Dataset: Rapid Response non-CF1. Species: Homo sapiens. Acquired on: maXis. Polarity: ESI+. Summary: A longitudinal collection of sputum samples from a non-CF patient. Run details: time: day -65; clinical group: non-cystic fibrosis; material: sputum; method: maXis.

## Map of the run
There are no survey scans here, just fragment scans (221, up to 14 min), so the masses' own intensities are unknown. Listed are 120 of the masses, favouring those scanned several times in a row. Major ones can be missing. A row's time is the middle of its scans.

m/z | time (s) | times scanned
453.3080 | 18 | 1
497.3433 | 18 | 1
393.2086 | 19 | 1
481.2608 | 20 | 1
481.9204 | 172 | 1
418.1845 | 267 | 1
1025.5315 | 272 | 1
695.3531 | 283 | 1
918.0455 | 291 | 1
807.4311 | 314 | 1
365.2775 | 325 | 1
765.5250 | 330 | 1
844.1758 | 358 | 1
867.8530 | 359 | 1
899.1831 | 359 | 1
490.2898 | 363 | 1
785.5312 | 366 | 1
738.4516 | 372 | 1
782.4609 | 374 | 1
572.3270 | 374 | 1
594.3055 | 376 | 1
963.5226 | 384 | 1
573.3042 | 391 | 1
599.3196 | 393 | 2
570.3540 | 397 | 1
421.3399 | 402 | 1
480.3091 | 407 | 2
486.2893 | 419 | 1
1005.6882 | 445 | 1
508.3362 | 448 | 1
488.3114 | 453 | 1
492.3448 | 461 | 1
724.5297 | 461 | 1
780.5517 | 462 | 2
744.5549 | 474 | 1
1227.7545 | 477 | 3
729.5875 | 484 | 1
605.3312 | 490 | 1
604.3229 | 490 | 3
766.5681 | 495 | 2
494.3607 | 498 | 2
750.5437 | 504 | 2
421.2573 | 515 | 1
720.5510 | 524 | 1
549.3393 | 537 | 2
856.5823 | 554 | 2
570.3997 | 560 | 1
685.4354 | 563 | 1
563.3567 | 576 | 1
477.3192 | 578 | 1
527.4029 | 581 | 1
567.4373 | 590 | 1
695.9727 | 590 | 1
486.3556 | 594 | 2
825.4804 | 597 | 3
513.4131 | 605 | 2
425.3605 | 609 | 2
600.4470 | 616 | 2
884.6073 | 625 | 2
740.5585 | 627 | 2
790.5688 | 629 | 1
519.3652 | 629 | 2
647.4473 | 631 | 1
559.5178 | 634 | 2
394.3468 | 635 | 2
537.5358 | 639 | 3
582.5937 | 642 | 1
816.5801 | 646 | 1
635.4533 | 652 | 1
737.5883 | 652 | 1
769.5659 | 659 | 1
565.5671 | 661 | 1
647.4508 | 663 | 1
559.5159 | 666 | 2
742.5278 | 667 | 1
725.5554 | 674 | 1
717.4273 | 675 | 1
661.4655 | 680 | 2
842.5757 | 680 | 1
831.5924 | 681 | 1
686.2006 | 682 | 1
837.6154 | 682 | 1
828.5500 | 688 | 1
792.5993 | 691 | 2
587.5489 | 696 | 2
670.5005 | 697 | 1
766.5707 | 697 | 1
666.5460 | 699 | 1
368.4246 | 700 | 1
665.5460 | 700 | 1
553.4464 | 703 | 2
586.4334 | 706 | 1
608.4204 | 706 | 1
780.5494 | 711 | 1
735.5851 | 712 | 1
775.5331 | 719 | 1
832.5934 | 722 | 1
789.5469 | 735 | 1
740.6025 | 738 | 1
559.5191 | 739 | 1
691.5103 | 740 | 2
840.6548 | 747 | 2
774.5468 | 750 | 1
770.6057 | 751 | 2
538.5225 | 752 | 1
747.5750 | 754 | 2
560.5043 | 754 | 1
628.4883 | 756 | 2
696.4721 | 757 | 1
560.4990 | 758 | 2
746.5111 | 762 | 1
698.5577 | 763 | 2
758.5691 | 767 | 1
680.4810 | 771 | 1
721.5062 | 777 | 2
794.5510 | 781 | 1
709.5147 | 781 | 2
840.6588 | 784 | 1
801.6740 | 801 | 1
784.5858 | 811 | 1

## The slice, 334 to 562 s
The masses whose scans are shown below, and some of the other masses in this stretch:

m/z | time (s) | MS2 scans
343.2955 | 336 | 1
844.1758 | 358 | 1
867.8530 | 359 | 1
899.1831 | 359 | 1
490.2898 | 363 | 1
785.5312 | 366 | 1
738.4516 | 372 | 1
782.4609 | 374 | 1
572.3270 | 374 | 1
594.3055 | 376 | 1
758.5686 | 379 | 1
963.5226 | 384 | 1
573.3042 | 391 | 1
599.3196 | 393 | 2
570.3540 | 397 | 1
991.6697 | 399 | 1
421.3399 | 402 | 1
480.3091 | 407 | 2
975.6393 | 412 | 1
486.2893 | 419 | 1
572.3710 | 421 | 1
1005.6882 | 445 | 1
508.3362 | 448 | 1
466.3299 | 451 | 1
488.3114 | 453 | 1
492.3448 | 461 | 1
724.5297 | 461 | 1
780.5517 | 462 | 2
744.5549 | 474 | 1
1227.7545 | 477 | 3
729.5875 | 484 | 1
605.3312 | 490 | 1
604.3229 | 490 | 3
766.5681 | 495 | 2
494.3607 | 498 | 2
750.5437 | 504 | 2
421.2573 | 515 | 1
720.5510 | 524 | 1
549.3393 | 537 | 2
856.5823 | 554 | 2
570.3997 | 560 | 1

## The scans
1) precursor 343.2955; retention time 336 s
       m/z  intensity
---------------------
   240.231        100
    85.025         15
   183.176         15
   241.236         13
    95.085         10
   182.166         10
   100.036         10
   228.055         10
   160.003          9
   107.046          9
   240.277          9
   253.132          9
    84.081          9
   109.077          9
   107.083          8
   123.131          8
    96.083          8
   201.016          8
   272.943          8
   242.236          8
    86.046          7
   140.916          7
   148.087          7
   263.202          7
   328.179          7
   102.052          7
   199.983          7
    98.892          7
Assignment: Composition C19H39N2O3+; not identified further.
Peak assignments:
240.231: C15H30NO+
107.046: C2H7N2O3+
95.085: C7H11+
84.081: C5H10N+

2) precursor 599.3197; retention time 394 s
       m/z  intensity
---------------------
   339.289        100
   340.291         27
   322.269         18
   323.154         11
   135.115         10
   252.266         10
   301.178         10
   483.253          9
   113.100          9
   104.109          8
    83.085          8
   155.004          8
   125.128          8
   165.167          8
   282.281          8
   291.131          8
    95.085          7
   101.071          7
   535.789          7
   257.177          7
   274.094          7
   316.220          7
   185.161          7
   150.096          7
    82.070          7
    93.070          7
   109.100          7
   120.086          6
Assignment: Tentatively the lipid LPI 18:1 (C27H51O12P, [M+H]+).
Peak assignments:
339.289: C21H39O3+
109.100: C8H13+
95.085: C7H11+
93.070: C7H9+
83.085: C6H11+

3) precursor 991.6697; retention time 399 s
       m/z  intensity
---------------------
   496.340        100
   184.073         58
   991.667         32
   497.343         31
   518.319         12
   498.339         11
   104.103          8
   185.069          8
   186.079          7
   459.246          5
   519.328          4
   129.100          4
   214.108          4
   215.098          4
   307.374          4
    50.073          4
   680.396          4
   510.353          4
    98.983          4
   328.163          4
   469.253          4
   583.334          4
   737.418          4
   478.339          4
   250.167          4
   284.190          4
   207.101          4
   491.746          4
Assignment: Composition C48H101N2O14P2+; not identified further. Likely class: Glycerophospholipids.
Peak assignments:
991.667: C48H101N2O14P2+ precursor
510.353: C25H53NO7P+
214.108: C10H16NO4+
185.069: C4H14N2O4P+

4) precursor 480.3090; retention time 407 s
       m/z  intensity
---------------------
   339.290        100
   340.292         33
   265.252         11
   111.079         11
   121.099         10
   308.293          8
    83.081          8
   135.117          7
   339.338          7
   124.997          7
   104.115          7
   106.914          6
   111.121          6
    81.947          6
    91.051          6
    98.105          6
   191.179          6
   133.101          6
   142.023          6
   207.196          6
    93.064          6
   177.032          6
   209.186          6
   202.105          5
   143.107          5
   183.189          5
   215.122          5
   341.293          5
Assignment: Composition C23H47NO7P+; not identified further.
Peak assignments:
339.290: C21H39O3+
308.293: C20H38NO+
265.252: C18H33O+
191.179: C14H23+
143.107: C8H15O2+
135.117: C10H15+
133.101: C10H13+
111.079: C7H11O+

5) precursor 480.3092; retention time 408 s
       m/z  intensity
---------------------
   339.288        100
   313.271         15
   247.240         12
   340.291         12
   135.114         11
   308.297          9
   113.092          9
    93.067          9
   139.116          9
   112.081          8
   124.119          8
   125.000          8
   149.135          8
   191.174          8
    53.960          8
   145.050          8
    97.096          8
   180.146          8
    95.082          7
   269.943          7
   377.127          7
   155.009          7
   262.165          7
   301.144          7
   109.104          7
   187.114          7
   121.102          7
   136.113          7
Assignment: Composition C23H47NO7P+; not identified further. Likely class: Glycerophospholipids.
Peak assignments:
339.288: C21H39O3+
155.009: C3H8O5P+
145.050: C6H9O4+
125.000: C2H6O4P+
121.102: C9H13+

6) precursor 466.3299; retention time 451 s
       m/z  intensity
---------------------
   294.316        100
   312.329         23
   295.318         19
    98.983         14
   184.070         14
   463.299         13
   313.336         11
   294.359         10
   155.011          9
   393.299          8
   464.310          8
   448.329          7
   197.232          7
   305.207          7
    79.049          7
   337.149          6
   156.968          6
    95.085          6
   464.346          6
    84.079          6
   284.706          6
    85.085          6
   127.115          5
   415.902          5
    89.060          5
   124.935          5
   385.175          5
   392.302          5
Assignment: Probably LPE O-18:1, C23H48NO6P, as [M+H]+.
Peak assignments:
294.316: C20H40N+
155.011: C3H8O5P+
98.983: H4O4P+
95.085: C7H11+

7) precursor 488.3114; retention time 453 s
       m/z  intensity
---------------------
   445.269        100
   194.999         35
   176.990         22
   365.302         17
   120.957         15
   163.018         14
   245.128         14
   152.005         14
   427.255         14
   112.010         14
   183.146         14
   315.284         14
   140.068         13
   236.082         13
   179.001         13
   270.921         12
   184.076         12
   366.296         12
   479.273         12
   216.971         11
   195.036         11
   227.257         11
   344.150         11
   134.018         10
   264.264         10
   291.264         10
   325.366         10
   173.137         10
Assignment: Comes out with scan 6, and the two masses fit one molecule, C23H48NO6P, as [M+H]+ there and [M+Na]+ here. Tentatively the lipid LPE O-18:1 (C23H48NO6P, [M+Na]+).

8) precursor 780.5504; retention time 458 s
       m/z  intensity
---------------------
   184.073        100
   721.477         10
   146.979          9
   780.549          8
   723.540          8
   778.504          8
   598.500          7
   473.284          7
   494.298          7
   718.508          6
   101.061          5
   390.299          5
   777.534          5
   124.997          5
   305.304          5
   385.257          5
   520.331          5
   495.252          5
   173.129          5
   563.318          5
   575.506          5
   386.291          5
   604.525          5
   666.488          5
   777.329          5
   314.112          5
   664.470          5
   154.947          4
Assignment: Probably PC 36:5, C44H78NO8P, as [M+H]+.
Peak assignments:
780.549: C44H79NO8P+ precursor
721.477: C41H70O8P+
666.488: C38H69NO6P+
664.470: C38H67NO6P+
495.252: C26H40O7P+
390.299: C24H40NO3+
386.291: C21H40NO5+
101.061: C5H9O2+

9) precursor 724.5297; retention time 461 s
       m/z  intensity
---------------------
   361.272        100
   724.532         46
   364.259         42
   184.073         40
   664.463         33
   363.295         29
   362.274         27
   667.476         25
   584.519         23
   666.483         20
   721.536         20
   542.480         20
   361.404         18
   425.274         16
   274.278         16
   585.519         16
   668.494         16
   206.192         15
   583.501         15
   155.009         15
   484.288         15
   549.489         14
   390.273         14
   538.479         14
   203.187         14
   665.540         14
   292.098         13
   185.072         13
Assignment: Tentative composition C41H75NO7P+.

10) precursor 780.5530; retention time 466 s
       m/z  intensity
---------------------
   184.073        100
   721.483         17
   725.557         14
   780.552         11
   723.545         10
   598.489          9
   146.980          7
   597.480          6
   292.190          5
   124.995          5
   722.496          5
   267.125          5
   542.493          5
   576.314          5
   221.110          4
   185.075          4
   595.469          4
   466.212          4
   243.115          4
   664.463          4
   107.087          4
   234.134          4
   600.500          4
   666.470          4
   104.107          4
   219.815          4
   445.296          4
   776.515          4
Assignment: Probably PC 36:5, C44H78NO8P, as [M+H]+.
Peak assignments:
780.552: C44H79NO8P+ precursor
721.483: C41H70O8P+
542.493: C36H64NO2+
292.190: C17H26NO3+

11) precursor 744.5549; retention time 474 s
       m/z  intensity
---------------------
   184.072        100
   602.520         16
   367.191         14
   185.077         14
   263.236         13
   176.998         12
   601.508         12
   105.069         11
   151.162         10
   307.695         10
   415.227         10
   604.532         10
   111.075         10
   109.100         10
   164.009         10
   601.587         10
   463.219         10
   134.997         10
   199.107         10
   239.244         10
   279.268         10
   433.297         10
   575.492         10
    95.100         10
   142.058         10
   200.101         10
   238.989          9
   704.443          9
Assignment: Tentative composition C41H79NO8P+.
Peak assignments:
367.191: C23H27O4+
279.268: C19H35O+
263.236: C18H31O+
105.069: C8H9+

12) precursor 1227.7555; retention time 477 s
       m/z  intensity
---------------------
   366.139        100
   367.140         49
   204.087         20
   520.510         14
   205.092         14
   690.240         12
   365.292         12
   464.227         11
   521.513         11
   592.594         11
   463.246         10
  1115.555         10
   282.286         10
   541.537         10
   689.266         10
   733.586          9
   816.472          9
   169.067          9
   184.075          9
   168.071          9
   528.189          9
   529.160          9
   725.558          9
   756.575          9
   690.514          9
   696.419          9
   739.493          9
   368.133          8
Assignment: Tentative composition C60H111N2O23+.
Peak assignments:
816.472: C41H70NO15+
739.493: C36H71N2O13+
725.558: C42H77O9+
464.227: C24H34NO8+
368.133: C17H22NO8+
366.139: C14H24NO10+
365.292: C22H39NO3+•
204.087: C8H14NO5+

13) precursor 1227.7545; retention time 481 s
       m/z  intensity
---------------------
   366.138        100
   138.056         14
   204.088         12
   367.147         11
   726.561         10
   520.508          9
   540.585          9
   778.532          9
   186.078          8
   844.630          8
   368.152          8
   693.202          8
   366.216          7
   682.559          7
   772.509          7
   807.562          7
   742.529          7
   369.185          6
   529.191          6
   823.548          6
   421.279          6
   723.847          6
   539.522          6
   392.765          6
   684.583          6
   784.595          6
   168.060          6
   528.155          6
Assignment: Tentative composition C60H111N2O23+.
Peak assignments:
844.630: C43H90NO14+
823.548: C41H79N2O14+
807.562: C46H79O11+
784.595: C44H82NO10+
778.532: C40H76NO13+
742.529: C37H76NO13+
421.279: C21H41O8+
366.138: C14H24NO10+
204.088: C11H12N2O2+•

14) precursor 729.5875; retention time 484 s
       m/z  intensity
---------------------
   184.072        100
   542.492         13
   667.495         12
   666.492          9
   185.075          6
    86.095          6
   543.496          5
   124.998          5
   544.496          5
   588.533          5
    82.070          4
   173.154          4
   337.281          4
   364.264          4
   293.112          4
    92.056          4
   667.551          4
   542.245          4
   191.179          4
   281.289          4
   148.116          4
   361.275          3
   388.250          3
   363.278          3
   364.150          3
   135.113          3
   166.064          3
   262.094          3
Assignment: Probably SM 36:2;O2, C41H81N2O6P, as [M+H]+.
Peak assignments:
588.533: C38H70NO3+
364.264: C25H34NO+
173.154: C10H21O2+
124.998: C4HN2O3+

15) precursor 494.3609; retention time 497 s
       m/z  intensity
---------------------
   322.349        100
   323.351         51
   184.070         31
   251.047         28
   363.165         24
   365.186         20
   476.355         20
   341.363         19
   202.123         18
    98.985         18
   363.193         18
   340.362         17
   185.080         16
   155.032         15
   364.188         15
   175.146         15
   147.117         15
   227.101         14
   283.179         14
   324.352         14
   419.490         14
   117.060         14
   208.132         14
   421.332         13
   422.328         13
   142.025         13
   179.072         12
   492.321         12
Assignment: Composition C25H53NO6P+; not identified further. A better scan would help confirm this.

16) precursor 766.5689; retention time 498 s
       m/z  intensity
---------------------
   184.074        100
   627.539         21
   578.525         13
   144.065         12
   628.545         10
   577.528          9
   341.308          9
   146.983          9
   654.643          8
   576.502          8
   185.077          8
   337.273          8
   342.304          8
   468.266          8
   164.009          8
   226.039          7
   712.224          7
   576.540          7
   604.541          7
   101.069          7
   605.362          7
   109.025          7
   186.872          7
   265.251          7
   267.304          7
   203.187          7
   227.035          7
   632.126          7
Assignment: Tentative composition C44H81NO7P+.
Peak assignments:
628.545: C37H75NO4P+
578.525: C33H73NO4P+
577.528: C34H74O4P+
337.273: C21H37O3+
267.304: C19H39+
265.251: C18H33O+
144.065: C6H10NO3+

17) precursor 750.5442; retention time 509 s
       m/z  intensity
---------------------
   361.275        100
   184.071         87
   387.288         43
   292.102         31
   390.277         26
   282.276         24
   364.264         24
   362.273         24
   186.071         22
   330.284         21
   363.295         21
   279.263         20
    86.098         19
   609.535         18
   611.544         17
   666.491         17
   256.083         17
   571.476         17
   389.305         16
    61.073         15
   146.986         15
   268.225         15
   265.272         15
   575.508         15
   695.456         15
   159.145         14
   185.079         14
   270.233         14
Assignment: Tentative composition C43H77NO7P+.

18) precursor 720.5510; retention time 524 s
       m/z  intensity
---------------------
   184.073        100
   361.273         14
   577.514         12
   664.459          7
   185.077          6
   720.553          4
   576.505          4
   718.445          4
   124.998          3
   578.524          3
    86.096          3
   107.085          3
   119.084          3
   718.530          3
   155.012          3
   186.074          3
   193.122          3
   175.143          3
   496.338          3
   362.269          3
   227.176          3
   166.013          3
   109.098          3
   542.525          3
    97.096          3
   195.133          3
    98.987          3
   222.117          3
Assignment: [M+H]+ of PC 31:0, C39H78NO8P.
Peak assignments:
720.553: C39H79NO8P+ precursor
361.273: C23H37O3+

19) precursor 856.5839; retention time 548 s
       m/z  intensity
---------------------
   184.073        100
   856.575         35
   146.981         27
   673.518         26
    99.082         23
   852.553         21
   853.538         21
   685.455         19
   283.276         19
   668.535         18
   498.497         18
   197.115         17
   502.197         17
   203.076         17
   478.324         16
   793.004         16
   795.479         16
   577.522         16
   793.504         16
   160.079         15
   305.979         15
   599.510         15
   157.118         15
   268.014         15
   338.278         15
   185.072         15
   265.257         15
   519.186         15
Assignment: Tentatively the lipid PC 42:9 (C50H82NO8P, [M+H]+).

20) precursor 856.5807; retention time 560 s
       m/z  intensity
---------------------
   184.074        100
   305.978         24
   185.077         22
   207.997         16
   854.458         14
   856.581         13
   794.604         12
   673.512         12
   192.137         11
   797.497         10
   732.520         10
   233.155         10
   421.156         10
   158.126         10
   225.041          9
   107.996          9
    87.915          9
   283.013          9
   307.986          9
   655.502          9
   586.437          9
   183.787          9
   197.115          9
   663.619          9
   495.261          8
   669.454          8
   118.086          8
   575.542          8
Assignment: Ion C50H83NO8P+, likely [M+H]+ of C50H82NO8P; structure open.
Peak assignments:
856.581: C50H83NO8P+ precursor
586.437: C36H61NO3P+
118.086: C5H12NO2+

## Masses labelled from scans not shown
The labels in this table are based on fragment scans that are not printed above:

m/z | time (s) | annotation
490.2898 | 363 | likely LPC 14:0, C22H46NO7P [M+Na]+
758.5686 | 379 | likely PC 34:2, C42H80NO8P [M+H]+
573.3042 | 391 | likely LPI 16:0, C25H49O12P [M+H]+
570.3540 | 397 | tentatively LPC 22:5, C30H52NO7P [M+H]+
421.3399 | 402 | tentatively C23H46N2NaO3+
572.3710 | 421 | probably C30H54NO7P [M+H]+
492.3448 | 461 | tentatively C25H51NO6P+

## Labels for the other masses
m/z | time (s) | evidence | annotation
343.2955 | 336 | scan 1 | C19H39N2O3+
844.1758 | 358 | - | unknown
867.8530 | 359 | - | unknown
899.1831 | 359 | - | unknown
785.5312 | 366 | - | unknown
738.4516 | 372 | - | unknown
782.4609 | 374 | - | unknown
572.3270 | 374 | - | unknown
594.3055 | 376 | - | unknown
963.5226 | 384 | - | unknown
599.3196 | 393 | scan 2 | tentatively LPI 18:1, C27H51O12P [M+H]+
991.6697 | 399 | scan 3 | C48H101N2O14P2+
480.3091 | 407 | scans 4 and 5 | C23H47NO7P+
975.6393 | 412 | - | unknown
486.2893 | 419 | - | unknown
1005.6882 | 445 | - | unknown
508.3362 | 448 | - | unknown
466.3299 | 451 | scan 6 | likely LPE O-18:1, C23H48NO6P [M+H]+
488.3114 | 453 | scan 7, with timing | probably [M+Na]+ of the molecule that gives 466.3299 (likely LPE O-18:1)
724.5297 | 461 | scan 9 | tentatively C41H75NO7P+
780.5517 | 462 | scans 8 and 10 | likely PC 36:5, C44H78NO8P [M+H]+
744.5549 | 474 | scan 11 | tentatively C41H79NO8P+
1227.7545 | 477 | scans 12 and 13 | tentatively C60H111N2O23+
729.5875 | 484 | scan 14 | likely SM 36:2;O2, C41H81N2O6P [M+H]+
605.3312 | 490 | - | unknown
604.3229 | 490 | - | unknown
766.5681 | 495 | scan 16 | tentatively C44H81NO7P+
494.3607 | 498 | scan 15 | probably C25H53NO6P+
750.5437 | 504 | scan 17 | tentatively C43H77NO7P+
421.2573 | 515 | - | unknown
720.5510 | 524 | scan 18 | PC 31:0, C39H78NO8P [M+H]+
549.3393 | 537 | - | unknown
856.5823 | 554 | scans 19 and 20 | tentatively PC 42:9, C50H82NO8P [M+H]+
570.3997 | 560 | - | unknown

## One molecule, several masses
- At 451 s, 2 masses probably come from one molecule, likely LPE O-18:1 (C23H48NO6P): 466.3299 [M+H]+ and 488.3114 [M+Na]+.